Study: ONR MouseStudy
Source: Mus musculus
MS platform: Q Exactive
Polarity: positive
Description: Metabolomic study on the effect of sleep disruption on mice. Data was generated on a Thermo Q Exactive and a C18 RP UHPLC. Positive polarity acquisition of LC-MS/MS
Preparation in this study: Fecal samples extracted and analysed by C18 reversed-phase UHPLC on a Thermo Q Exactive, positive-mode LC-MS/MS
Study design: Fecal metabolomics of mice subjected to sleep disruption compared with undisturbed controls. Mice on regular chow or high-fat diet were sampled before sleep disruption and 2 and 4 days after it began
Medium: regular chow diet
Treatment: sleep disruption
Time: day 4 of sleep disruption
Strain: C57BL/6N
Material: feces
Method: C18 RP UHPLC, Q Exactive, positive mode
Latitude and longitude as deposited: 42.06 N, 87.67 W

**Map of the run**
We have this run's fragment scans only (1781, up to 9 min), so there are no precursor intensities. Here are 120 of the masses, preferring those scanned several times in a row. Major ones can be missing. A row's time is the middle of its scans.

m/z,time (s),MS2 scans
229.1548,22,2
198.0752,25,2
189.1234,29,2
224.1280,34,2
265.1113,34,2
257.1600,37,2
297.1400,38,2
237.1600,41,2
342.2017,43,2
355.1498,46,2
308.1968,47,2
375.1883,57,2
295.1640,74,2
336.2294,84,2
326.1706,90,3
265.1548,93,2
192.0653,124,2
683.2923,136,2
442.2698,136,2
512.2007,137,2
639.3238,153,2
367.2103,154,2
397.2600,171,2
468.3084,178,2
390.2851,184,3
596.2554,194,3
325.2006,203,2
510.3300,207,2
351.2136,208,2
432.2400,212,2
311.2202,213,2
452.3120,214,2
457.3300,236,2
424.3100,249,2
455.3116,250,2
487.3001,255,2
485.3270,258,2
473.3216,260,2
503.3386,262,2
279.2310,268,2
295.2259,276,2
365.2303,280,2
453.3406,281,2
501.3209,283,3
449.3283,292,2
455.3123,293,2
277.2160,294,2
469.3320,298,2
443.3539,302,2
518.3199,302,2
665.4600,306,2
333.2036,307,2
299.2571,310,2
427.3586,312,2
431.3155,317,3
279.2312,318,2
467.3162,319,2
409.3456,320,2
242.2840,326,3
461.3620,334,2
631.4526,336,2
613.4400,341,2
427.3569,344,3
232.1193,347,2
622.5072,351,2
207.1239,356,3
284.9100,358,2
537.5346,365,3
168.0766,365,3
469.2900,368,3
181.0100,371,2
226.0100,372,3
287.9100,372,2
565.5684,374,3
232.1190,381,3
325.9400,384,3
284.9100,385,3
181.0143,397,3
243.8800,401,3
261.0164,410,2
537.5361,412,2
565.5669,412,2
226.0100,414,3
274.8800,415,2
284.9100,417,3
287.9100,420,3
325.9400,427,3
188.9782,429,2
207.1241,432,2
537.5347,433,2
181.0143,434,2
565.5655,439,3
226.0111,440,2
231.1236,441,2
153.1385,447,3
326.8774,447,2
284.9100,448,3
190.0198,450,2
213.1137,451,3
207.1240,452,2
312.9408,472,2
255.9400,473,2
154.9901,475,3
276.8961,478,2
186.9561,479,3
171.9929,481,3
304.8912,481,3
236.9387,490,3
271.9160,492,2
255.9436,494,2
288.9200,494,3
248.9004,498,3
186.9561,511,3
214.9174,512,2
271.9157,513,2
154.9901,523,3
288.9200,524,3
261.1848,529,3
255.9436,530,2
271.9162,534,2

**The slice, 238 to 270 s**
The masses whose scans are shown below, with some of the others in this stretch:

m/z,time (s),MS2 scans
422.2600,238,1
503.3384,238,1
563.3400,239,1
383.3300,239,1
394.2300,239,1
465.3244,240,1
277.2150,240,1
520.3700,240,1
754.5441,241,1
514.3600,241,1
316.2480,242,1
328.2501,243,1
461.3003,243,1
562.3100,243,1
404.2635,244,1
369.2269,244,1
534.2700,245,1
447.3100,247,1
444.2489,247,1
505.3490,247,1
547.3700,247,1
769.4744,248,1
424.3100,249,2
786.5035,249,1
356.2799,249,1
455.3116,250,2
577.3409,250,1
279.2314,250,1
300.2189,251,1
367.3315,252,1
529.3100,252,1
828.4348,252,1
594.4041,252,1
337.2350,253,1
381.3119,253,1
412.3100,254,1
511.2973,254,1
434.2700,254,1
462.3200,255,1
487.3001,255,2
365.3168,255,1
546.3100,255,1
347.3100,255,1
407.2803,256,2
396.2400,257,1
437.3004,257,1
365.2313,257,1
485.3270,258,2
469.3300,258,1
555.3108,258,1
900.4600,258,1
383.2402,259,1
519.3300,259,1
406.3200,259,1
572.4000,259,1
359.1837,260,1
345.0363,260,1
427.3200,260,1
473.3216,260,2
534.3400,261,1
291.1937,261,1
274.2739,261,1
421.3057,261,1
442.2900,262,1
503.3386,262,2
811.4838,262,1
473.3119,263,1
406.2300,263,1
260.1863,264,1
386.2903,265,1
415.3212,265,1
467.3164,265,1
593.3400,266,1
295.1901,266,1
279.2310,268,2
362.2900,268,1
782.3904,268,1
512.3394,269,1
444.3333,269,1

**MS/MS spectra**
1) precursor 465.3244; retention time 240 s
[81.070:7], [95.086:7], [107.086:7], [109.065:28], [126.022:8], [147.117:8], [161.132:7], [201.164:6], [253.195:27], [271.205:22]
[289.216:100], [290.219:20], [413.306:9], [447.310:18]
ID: Likely formula C27H44O6 ([M+H]+, ion C27H45O6+). (p = 0.93).
Assigned peaks: 81.070 = C6H9+; 95.086 = C7H11+; 107.086 = C8H11+; 109.065 = C7H9O+; 147.117 = C11H15+; 161.132 = C12H17+; 201.164 = C15H21+; 253.195 = C19H25+; 271.205 = C19H27O+ (C8H18O5 lost); 289.216 = C19H29O2+ (C8H16O4 lost); 447.310 = C27H43O5+ (H2O lost)

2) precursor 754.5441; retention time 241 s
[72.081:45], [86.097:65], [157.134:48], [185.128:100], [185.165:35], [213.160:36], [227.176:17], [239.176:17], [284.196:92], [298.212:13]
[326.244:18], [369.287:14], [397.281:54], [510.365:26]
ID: Likely formula C38H71N7O8 ([M+H]+, ion C38H72N7O8+). (p = 0.97).
Assigned peaks: 72.081 = C4H10N+; 86.097 = C5H12N+; 157.134 = C8H17N2O+; 185.128 = C9H17N2O2+; 185.165 = C10H21N2O+; 213.160 = C11H21N2O2+; 227.176 = C12H23N2O2+; 239.176 = C13H23N2O2+; 284.196 = C14H26N3O3+; 298.212 = C15H28N3O3+; 326.244 = C17H32N3O3+; 369.287 = C19H37N4O3+

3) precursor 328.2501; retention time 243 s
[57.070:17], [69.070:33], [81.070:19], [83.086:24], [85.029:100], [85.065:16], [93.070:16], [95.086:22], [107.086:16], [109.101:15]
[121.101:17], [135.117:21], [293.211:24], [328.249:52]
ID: Tentative composition C18H34NO4+. (p = 0.72).
Assigned peaks: 57.070 = C4H9+; 69.070 = C5H9+; 81.070 = C6H9+; 83.086 = C6H11+; 85.029 = C4H5O2+; 85.065 = C5H9O+; 93.070 = C7H9+; 95.086 = C7H11+; 107.086 = C8H11+; 109.101 = C8H13+; 135.117 = C10H15+ (C8H19NO4 lost); 293.211 = C18H29O3+ (H2O + NH3 lost); 328.249 = C18H34NO4+ (precursor)

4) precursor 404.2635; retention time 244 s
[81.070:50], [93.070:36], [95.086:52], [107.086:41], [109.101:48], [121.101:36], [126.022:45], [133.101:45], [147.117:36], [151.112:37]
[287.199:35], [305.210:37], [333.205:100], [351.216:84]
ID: Likely formula C20H34O7 ([M+NH4]+, ion C20H38NO7+). (p = 0.96).
Assigned peaks: 81.070 = C6H9+; 93.070 = C7H9+; 95.086 = C7H11+; 107.086 = C8H11+; 109.101 = C8H13+; 147.117 = C11H15+; 151.112 = C10H15O+; 287.199 = C19H27O2+; 305.210 = C19H29O3+; 333.205 = C20H29O4+; 351.216 = C20H31O5+ (2 H2O + NH3 lost)

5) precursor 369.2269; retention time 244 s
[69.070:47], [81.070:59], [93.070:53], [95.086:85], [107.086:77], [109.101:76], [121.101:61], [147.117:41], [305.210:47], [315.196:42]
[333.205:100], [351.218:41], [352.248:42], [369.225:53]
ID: Appears at about the same time as scan 4, and together they fit one molecule, C20H34O7, as [M+NH4]+ there and [M+H-H2O]+ here. The ion is then C20H33O6+.
Assigned peaks: 69.070 = C5H9+; 81.070 = C6H9+; 93.070 = C7H9+; 95.086 = C7H11+; 107.086 = C8H11+; 109.101 = C8H13+; 147.117 = C11H15+; 305.210 = C19H29O3+ (CH2O2 + H2O lost); 315.196 = C20H27O3+ (3 H2O lost); 333.205 = C20H29O4+ (2 H2O lost); 351.218 = C20H31O5+ (H2O lost); 369.225 = C20H33O6+ (precursor)

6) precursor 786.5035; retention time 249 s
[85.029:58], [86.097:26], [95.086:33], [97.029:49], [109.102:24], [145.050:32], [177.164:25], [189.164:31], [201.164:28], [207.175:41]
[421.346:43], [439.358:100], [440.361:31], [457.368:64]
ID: Composition C41H72NO13+; not identified further. (p = 0.98).
Assigned peaks: 85.029 = C4H5O2+; 95.086 = C7H11+; 97.029 = C5H5O2+; 109.102 = C8H13+; 145.050 = C6H9O4+; 177.164 = C13H21+; 189.164 = C14H21+; 201.164 = C15H21+; 207.175 = C14H23O+; 421.346 = C30H45O+; 439.358 = C30H47O2+; 457.368 = C30H49O3+

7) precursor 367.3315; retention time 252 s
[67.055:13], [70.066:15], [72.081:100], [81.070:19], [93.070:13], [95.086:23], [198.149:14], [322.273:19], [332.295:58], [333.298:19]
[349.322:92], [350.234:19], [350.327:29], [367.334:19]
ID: Composition C22H43N2O2+; not identified further. (p = 0.99).
Assigned peaks: 67.055 = C5H7+; 70.066 = C4H8N+; 72.081 = C4H10N+; 81.070 = C6H9+; 93.070 = C7H9+; 95.086 = C7H11+; 198.149 = C11H20NO2+ (C11H23N lost); 322.273 = C20H36NO2+ (C2H7N lost); 332.295 = C22H38NO+ (H2O + NH3 lost); 349.322 = C22H41N2O+ (H2O lost); 367.334 = C22H43N2O2+ (precursor)

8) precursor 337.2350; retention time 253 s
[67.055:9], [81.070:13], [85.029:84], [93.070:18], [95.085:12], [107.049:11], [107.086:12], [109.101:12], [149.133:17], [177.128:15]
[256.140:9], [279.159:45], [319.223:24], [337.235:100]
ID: Likely formula C18H34O4 ([M+Na]+, ion C18H34NaO4+). A better scan would help confirm this. (p = 0.90).
Assigned peaks: 67.055 = C5H7+; 81.070 = C6H9+; 85.029 = C4H5O2+; 93.070 = C7H9+; 95.085 = C7H11+; 107.049 = C7H7O+; 107.086 = C8H11+; 109.101 = C8H13+; 149.133 = C11H17+; 177.128 = C12H17O+; 279.159 = C14H24NaO4+ (C4H10 lost); 319.223 = C18H32NaO3+ (H2O lost); 337.235 = C18H34NaO4+ (precursor)

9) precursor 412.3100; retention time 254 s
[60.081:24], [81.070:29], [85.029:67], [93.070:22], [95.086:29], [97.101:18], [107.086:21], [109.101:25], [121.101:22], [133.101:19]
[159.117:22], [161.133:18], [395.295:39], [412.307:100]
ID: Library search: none. Formula: undetermined. Low-mass fragments fit 161.133 C12H17+, 159.117 C12H15+, 109.101 C8H13+, 107.086 C8H11+, 97.101 C7H13+, 95.086 C7H11+, 93.070 C7H9+, 85.029 C4H5O2+, 81.070 C6H9+, 60.081 C3H10N+. Possible markers: 85.029 (the acylcarnitine marker).

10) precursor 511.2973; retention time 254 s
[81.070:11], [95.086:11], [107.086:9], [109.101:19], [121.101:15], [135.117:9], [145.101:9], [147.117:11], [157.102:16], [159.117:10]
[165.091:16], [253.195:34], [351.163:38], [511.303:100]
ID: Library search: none. Tentative formulas, best first: C21H43N4O10+, score 0.28. Low-mass fragments fit 159.117 C12H15+, 157.102 C12H13+, 147.117 C11H15+, 145.101 C11H13+, 135.117 C10H15+, 109.101 C8H13+, 107.086 C8H11+, 95.086 C7H11+, 81.070 C6H9+.

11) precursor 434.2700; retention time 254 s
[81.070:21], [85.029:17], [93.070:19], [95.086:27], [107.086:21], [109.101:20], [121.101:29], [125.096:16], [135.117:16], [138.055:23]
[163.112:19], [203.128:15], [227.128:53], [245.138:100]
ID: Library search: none. Formula: undetermined. Low-mass fragments fit 135.117 C10H15+, 109.101 C8H13+, 107.086 C8H11+, 95.086 C7H11+, 93.070 C7H9+, 85.029 C4H5O2+, 81.070 C6H9+.

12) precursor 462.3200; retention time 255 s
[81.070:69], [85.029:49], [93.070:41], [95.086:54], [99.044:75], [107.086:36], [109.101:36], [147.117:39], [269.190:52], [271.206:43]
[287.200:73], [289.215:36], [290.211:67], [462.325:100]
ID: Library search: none. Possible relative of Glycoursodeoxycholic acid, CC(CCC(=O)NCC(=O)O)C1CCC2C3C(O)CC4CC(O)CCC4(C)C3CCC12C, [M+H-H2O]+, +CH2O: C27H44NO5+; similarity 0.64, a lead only. Tentative formulas, best first: C27H44NO5+, score 0.70. Assuming C27H44NO5+: assigned ions: 290.211 C18H28NO2+, 289.215 C19H29O2+, 287.200 C19H27O2+, 271.206 C19H27O+, 269.190 C19H25O+, 147.117 C11H15+, 109.101 C8H13+, 107.086 C8H11+, 99.044 C5H7O2+, 95.086 C7H11+, 93.070 C7H9+, 85.029 C4H5O2+, 81.070 C6H9+.

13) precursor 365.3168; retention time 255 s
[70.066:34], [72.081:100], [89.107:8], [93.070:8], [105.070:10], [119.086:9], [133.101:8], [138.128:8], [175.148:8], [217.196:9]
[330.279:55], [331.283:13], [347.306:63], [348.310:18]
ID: A weak lead: FA 18:3;O amide of putrescine, C22H40N2O2, [M+H]+. (p = 0.81).
Assigned peaks: 70.066 = C4H8N+; 72.081 = C4H10N+; 89.107 = C4H13N2+; 93.070 = C7H9+; 105.070 = C8H9+; 119.086 = C9H11+; 138.128 = C9H16N+; 175.148 = C13H19+ (C9H22N2O2 lost); 217.196 = C16H25+ (C6H16N2O2 lost); 330.279 = C22H36NO+ (H2O + NH3 lost); 347.306 = C22H39N2O+ (H2O lost)

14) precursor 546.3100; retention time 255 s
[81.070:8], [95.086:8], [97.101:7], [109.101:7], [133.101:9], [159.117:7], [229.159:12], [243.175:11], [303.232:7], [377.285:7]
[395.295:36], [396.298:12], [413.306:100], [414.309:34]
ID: Tentative composition C27H48NO8S+. (p = 0.77).
Assigned peaks: 81.070 = C6H9+; 95.086 = C7H11+; 97.101 = C7H13+; 109.101 = C8H13+; 159.117 = C12H15+; 229.159 = C16H21O+; 243.175 = C17H23O+; 303.232 = C20H31O2+; 377.285 = C24H41OS+ (C3H7NO7 lost); 395.295 = C24H43O2S+ (C3H5NO6 lost); 413.306 = C24H45O3S+ (C3H3NO5 lost)

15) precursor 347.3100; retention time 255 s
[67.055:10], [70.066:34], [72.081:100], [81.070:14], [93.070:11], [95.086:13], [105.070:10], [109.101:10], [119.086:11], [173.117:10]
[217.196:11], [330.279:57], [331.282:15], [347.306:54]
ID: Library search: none. Formula: undetermined. Low-mass fragments fit 119.086 C9H11+, 109.101 C8H13+, 105.070 C8H9+, 95.086 C7H11+, 93.070 C7H9+, 81.070 C6H9+, 72.081 C4H10N+, 70.066 C4H8N+, 67.055 C5H7+. Possible markers: 70.066 (proline immonium).

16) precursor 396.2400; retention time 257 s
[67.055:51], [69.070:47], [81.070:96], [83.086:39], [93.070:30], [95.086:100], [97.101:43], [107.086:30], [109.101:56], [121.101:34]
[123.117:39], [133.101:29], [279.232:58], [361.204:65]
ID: Likely formula C18H34O6S ([M+NH4]+, ion C18H38NO6S+). (p = 0.88).
Assigned peaks: 67.055 = C5H7+; 69.070 = C5H9+; 81.070 = C6H9+; 83.086 = C6H11+; 93.070 = C7H9+; 95.086 = C7H11+; 97.101 = C7H13+; 107.086 = C8H11+; 109.101 = C8H13+; 123.117 = C9H15+; 361.204 = C18H33O5S+ (H2O + NH3 lost)

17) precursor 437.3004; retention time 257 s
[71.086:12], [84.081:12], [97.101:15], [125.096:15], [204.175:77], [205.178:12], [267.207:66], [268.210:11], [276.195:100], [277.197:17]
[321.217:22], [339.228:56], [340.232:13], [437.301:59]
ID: Tentative composition C24H41N2O5+. (p = 0.64).
Assigned peaks: 71.086 = C5H11+; 84.081 = C5H10N+; 97.101 = C7H13+; 125.096 = C8H13O+; 204.175 = C14H22N+; 267.207 = C15H27N2O2+ (C9H14O3 lost); 276.195 = C17H26NO2+ (C7H15NO3 lost); 321.217 = C18H29N2O3+ (C6H12O2 lost); 339.228 = C18H31N2O4+ (C6H10O lost); 437.301 = C24H41N2O5+ (precursor)

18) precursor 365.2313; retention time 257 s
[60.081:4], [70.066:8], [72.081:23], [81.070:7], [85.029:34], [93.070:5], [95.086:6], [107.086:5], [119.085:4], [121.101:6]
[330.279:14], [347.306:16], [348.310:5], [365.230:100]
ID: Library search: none. Formula: undetermined. Low-mass fragments fit 119.085 C9H11+, 107.086 C8H11+, 95.086 C7H11+, 93.070 C7H9+, 85.029 C4H5O2+, 81.070 C6H9+, 72.081 C4H10N+, 70.066 C4H8N+, 60.081 C3H10N+. Possible markers: 85.029 (the acylcarnitine marker), 70.066 (proline immonium).

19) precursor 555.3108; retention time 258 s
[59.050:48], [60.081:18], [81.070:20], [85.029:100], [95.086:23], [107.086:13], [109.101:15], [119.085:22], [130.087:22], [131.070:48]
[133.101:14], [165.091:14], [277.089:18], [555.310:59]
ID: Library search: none. Formula: undetermined. Low-mass fragments fit 119.085 C9H11+, 109.101 C8H13+, 107.086 C8H11+, 95.086 C7H11+, 85.029 C4H5O2+, 81.070 C6H9+, 60.081 C3H10N+, 59.050 C3H7O+. Possible markers: 85.029 (the acylcarnitine marker).

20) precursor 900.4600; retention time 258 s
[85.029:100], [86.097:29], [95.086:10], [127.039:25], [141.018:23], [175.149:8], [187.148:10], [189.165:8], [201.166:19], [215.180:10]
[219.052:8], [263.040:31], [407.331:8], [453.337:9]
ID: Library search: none. Formula: undetermined. Low-mass fragments fit 95.086 C7H11+, 86.097 C5H12N+, 85.029 C4H5O2+. Possible markers: 86.097 (leucine or isoleucine immonium).

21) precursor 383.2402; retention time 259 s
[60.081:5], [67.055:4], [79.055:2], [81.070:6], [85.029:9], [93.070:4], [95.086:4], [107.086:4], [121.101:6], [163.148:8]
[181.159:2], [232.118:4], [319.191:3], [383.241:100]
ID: Likely formula C19H36O6 ([M+Na]+, ion C19H36NaO6+). This ion alone may not settle the call. (p = 0.79).
Assigned peaks: 67.055 = C5H7+; 79.055 = C6H7+; 81.070 = C6H9+; 85.029 = C4H5O2+; 93.070 = C7H9+; 95.086 = C7H11+; 107.086 = C8H11+; 163.148 = C12H19+; 181.159 = C12H21O+; 383.241 = C19H36NaO6+ (precursor)

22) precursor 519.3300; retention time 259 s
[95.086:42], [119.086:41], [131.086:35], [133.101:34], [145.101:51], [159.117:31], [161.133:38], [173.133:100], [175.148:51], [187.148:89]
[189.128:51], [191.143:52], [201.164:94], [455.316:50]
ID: Likely CC1(C)CCC2(C(=O)O)CCC3(C)C(=CCC4C5(C)CC(O)C(O)C(C)(C(=O)O)C5CCC43C)C2C1O or a close isomer (C30H46O7, [M+H]+). (p = 0.71).
Assigned peaks: 95.086 = C7H11+; 119.086 = C9H11+; 131.086 = C10H11+; 145.101 = C11H13+; 159.117 = C12H15+; 161.133 = C12H17+; 173.133 = C13H17+; 175.148 = C13H19+; 187.148 = C14H19+; 189.128 = C13H17O+; 191.143 = C13H19O+; 201.164 = C15H21+; 455.316 = C29H43O4+ (CH2O2 + H2O lost)

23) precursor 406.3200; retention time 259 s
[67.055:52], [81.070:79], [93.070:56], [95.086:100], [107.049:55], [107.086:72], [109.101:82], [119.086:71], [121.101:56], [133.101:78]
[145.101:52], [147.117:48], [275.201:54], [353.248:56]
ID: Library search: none. Formula: undetermined. Low-mass fragments fit 147.117 C11H15+, 145.101 C11H13+, 119.086 C9H11+, 109.101 C8H13+, 107.086 C8H11+, 95.086 C7H11+, 93.070 C7H9+, 81.070 C6H9+, 67.055 C5H7+.

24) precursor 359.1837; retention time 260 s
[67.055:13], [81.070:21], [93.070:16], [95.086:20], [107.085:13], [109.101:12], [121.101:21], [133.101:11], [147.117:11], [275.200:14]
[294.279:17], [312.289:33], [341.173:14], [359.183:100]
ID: Tentative composition C19H28NaO5+. (p = 0.54).
Assigned peaks: 67.055 = C5H7+; 81.070 = C6H9+; 93.070 = C7H9+; 95.086 = C7H11+; 107.085 = C8H11+; 109.101 = C8H13+; 147.117 = C11H15+; 275.200 = C18H27O2+ (CHNaO3 lost); 341.173 = C19H26NaO4+ (H2O lost); 359.183 = C19H28NaO5+ (precursor)

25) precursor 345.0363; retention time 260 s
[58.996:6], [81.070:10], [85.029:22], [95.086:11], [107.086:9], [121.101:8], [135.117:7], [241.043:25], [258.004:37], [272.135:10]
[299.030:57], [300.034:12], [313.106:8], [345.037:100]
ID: Likely formula C16H12N2O3S2 ([M+H]+, ion C16H13N2O3S2+). (p = 0.89).
Assigned peaks: 58.996 = C2H3S+; 85.029 = C4H5O2+; 241.043 = C13H9N2OS+ (C3H4O2S lost); 258.004 = C13H8NOS2+ (C3H5NO2 lost); 299.030 = C15H11N2OS2+ (CH2O2 lost); 345.037 = C16H13N2O3S2+ (precursor)
Possible structures for C16H12N2O3S2 [M+H]+ (probability): O=C(O)C1CSC(C2=NC3=CC(C=c4cc(O)ccc4=C3)S2)=N1, p=0.08; COc1ccc2c(ccc3nc(C4=NC(C(=O)O)CS4)sc32)c1 (in silico), p=0.05; something else, p=0.87

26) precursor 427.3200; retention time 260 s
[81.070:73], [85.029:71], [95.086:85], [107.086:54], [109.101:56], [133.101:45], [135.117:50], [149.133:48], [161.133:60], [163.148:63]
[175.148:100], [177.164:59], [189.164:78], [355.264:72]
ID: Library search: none. Formula: undetermined. Low-mass fragments fit 163.148 C12H19+, 161.133 C12H17+, 149.133 C11H17+, 135.117 C10H15+, 109.101 C8H13+, 107.086 C8H11+, 95.086 C7H11+, 85.029 C4H5O2+, 81.070 C6H9+.

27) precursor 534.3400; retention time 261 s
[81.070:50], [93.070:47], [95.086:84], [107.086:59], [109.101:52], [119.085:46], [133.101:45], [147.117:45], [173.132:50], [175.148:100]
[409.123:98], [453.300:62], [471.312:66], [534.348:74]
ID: Likely formula C30H44O7 ([M+NH4]+, ion C30H48NO7+). (p = 0.71).
Assigned peaks: 81.070 = C6H9+; 93.070 = C7H9+; 95.086 = C7H11+; 107.086 = C8H11+; 109.101 = C8H13+; 119.085 = C9H11+; 147.117 = C11H15+; 173.132 = C13H17+; 175.148 = C13H19+; 453.300 = C29H41O4+; 471.312 = C29H43O5+ (CH5NO2 lost); 534.348 = C30H48NO7+ (precursor)

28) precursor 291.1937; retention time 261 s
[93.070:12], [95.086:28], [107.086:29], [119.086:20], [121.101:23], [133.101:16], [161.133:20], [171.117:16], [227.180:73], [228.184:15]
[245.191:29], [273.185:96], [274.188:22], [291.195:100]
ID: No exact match. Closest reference: 12,15-dihydroxy-7-methyl-8-oxabicyclo[11.3.0]hexadeca-2,10-dien-9-one, CC1CCCC=CC2CC(O)CC2C(O)C=CC(=O)O1 ([M+H-H2O]+ 263.1642), shifted by +28.0313 (+C2H4). That gives C18H27O3+. The formula is firmer than the structure.
Assigned peaks: 93.070 = C7H9+ (C11H18O3 lost); 95.086 = C7H11+ (C11H16O3 lost); 107.086 = C8H11+ (C10H16O3 lost); 119.086 = C9H11+ (C9H16O3 lost); 161.133 = C12H17+ (C6H10O3 lost); 171.117 = C13H15+ (C5H12O3 lost); 227.180 = C17H23+ (CH2O2 + H2O lost); 245.191 = C17H25O+ (CH2O2 lost); 273.185 = C18H25O2+ (H2O lost); 291.195 = C18H27O3+ (precursor)

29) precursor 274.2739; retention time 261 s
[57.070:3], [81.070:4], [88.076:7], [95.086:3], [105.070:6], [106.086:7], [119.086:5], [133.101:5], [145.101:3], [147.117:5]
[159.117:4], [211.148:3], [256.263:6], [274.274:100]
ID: Tentative composition C16H36NO2+. (p = 0.86).
Assigned peaks: 57.070 = C4H9+; 81.070 = C6H9+; 88.076 = C4H10NO+ (C12H26O lost); 95.086 = C7H11+; 106.086 = C4H12NO2+ (C12H24 lost); 256.263 = C16H34NO+ (H2O lost); 274.274 = C16H36NO2+ (precursor)

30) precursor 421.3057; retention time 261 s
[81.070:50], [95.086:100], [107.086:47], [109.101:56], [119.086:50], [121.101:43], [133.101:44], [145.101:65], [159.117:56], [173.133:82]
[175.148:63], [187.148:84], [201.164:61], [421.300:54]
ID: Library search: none. Tentative formulas, best first: C24H41N2O4+, score 0.65. Top candidate: [M+H]+ of C24H40N2O4. Assuming C24H41N2O4+: fragments: 201.164 C15H21+, 187.148 C14H19+, 175.148 C13H19+, 173.133 C13H17+, 159.117 C12H15+, 145.101 C11H13+, 119.086 C9H11+, 109.101 C8H13+, 107.086 C8H11+, 95.086 C7H11+, 81.070 C6H9+.

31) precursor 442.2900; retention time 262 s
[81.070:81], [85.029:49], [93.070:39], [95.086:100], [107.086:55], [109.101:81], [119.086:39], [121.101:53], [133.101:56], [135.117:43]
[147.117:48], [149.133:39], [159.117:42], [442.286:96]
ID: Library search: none. Tentative formulas, best first: C22H40N3O6+, score 0.13. Low-mass fragments fit 159.117 C12H15+, 149.133 C11H17+, 147.117 C11H15+, 135.117 C10H15+, 119.086 C9H11+, 109.101 C8H13+, 107.086 C8H11+, 95.086 C7H11+, 93.070 C7H9+, 85.029 C4H5O2+, 81.070 C6H9+.

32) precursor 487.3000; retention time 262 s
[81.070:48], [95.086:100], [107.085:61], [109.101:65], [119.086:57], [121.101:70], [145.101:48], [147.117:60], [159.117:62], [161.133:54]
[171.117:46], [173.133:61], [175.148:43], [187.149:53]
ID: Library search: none. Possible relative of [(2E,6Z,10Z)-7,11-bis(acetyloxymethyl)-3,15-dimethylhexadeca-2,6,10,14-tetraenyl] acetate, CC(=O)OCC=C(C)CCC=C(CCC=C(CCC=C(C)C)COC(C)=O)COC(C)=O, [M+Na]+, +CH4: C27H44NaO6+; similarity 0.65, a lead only. Tentative formulas, best first: C24H43N2O8+, score 0.14. Low-mass fragments fit 173.133 C13H17+, 171.117 C13H15+, 161.133 C12H17+, 159.117 C12H15+, 147.117 C11H15+, 145.101 C11H13+, 119.086 C9H11+, 109.101 C8H13+, 107.085 C8H11+, 95.086 C7H11+, 81.070 C6H9+.

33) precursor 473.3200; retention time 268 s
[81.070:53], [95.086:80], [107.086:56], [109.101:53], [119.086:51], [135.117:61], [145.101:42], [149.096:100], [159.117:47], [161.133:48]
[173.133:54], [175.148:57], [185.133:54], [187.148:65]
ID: [M+Na]+ of C27H46O5; best candidate, uncertain: trihydroxycholestanoic acid, CC(CCCC(C)C1CCC2C3C(O)CC4CC(O)CCC4(C)C3CC(O)C12C)C(=O)O. This ion alone may not settle the call. (p = 0.60).
Assigned peaks: 81.070 = C6H9+; 95.086 = C7H11+; 107.086 = C8H11+; 109.101 = C8H13+; 119.086 = C9H11+; 135.117 = C10H15+; 145.101 = C11H13+; 149.096 = C10H13O+; 159.117 = C12H15+; 161.133 = C12H17+; 173.133 = C13H17+; 175.148 = C13H19+; 185.133 = C14H17+; 187.148 = C14H19+

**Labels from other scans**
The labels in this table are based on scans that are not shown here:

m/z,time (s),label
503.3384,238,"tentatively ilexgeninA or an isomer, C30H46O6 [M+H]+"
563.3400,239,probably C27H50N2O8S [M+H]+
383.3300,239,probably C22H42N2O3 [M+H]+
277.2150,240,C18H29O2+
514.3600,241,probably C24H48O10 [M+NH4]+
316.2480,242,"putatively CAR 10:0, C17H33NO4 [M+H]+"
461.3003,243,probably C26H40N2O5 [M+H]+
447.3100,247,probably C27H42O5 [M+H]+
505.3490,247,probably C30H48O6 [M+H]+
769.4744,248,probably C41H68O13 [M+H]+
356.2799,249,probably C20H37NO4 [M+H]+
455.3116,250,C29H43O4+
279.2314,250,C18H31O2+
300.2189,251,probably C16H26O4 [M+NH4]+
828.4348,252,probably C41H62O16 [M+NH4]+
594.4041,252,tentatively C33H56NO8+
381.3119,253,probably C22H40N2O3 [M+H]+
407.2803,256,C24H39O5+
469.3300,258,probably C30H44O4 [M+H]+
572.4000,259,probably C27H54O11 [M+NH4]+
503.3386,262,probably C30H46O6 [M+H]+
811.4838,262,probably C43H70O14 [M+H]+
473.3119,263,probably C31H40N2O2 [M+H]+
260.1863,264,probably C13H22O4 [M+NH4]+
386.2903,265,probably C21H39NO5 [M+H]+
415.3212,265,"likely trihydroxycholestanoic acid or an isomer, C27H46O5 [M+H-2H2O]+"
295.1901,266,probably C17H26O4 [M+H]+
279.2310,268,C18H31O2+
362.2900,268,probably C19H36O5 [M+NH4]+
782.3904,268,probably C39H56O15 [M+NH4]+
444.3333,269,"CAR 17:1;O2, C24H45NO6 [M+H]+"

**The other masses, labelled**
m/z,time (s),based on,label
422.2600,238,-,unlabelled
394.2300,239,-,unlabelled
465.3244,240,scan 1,probably C27H44O6 [M+H]+
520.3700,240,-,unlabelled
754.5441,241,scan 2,probably C38H71N7O8 [M+H]+
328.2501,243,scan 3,tentatively C18H34NO4+
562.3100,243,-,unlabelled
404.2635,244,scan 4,probably C20H34O7 [M+NH4]+
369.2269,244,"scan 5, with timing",probably [M+H-H2O]+ of the molecule that gives 404.2635 (C20H34O7)
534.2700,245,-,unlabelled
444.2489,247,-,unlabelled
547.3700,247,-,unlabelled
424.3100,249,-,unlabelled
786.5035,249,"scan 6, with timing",probably [M+NH4]+ of the molecule that gives 769.4744 (C41H68O13)
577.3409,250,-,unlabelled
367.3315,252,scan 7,C22H43N2O2+
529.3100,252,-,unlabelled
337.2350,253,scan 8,probably C18H34O4 [M+Na]+
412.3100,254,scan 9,unlabelled
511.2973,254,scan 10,unlabelled
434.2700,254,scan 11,unlabelled
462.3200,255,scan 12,unlabelled
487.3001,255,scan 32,unlabelled
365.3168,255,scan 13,"tentatively FA 18:3;O amide of putrescine, C22H40N2O2 [M+H]+"
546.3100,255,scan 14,tentatively C27H48NO8S+
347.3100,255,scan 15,unlabelled
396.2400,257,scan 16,probably C18H34O6S [M+NH4]+
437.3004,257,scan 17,tentatively C24H41N2O5+
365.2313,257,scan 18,unlabelled
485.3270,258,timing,probably [M+H-H2O]+ of the molecule that gives 503.3386 (C30H46O6)
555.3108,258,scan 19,unlabelled
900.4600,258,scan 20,unlabelled
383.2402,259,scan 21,probably C19H36O6 [M+Na]+
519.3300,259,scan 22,"likely CC1(C)CCC2(C(=O)O)CCC3(C)C(=CCC4C5(C)CC(O)C(O)C(C)(C(=O)O)C5CCC43C)C2C1O or an isomer, C30H46O7 [M+H]+"
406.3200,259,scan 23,unlabelled
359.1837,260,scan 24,tentatively C19H28NaO5+
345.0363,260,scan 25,probably C16H12N2O3S2 [M+H]+
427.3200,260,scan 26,unlabelled
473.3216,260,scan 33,"tentatively trihydroxycholestanoic acid, C27H46O5 [M+Na]+"
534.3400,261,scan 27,probably C30H44O7 [M+NH4]+
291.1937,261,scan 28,C18H27O3+
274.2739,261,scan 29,tentatively C16H36NO2+
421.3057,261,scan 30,unlabelled
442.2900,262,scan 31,unlabelled
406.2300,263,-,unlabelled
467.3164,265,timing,probably [M+H-2H2O]+ of the molecule that gives 503.3386 (C30H46O6)
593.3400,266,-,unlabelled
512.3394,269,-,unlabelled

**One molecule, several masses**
- At 244 s, 2 masses probably come from one molecule, C20H34O7: 404.2635 [M+NH4]+ and 369.2269 [M+H-H2O]+.
- At 248 s, 2 masses probably come from one molecule, C41H68O13: 769.4744 [M+H]+ and 786.5035 [M+NH4]+.
- At 262 s, 3 masses probably come from one molecule, C30H46O6: 503.3386 [M+H]+, 485.3270 [M+H-H2O]+ and 467.3164 [M+H-2H2O]+.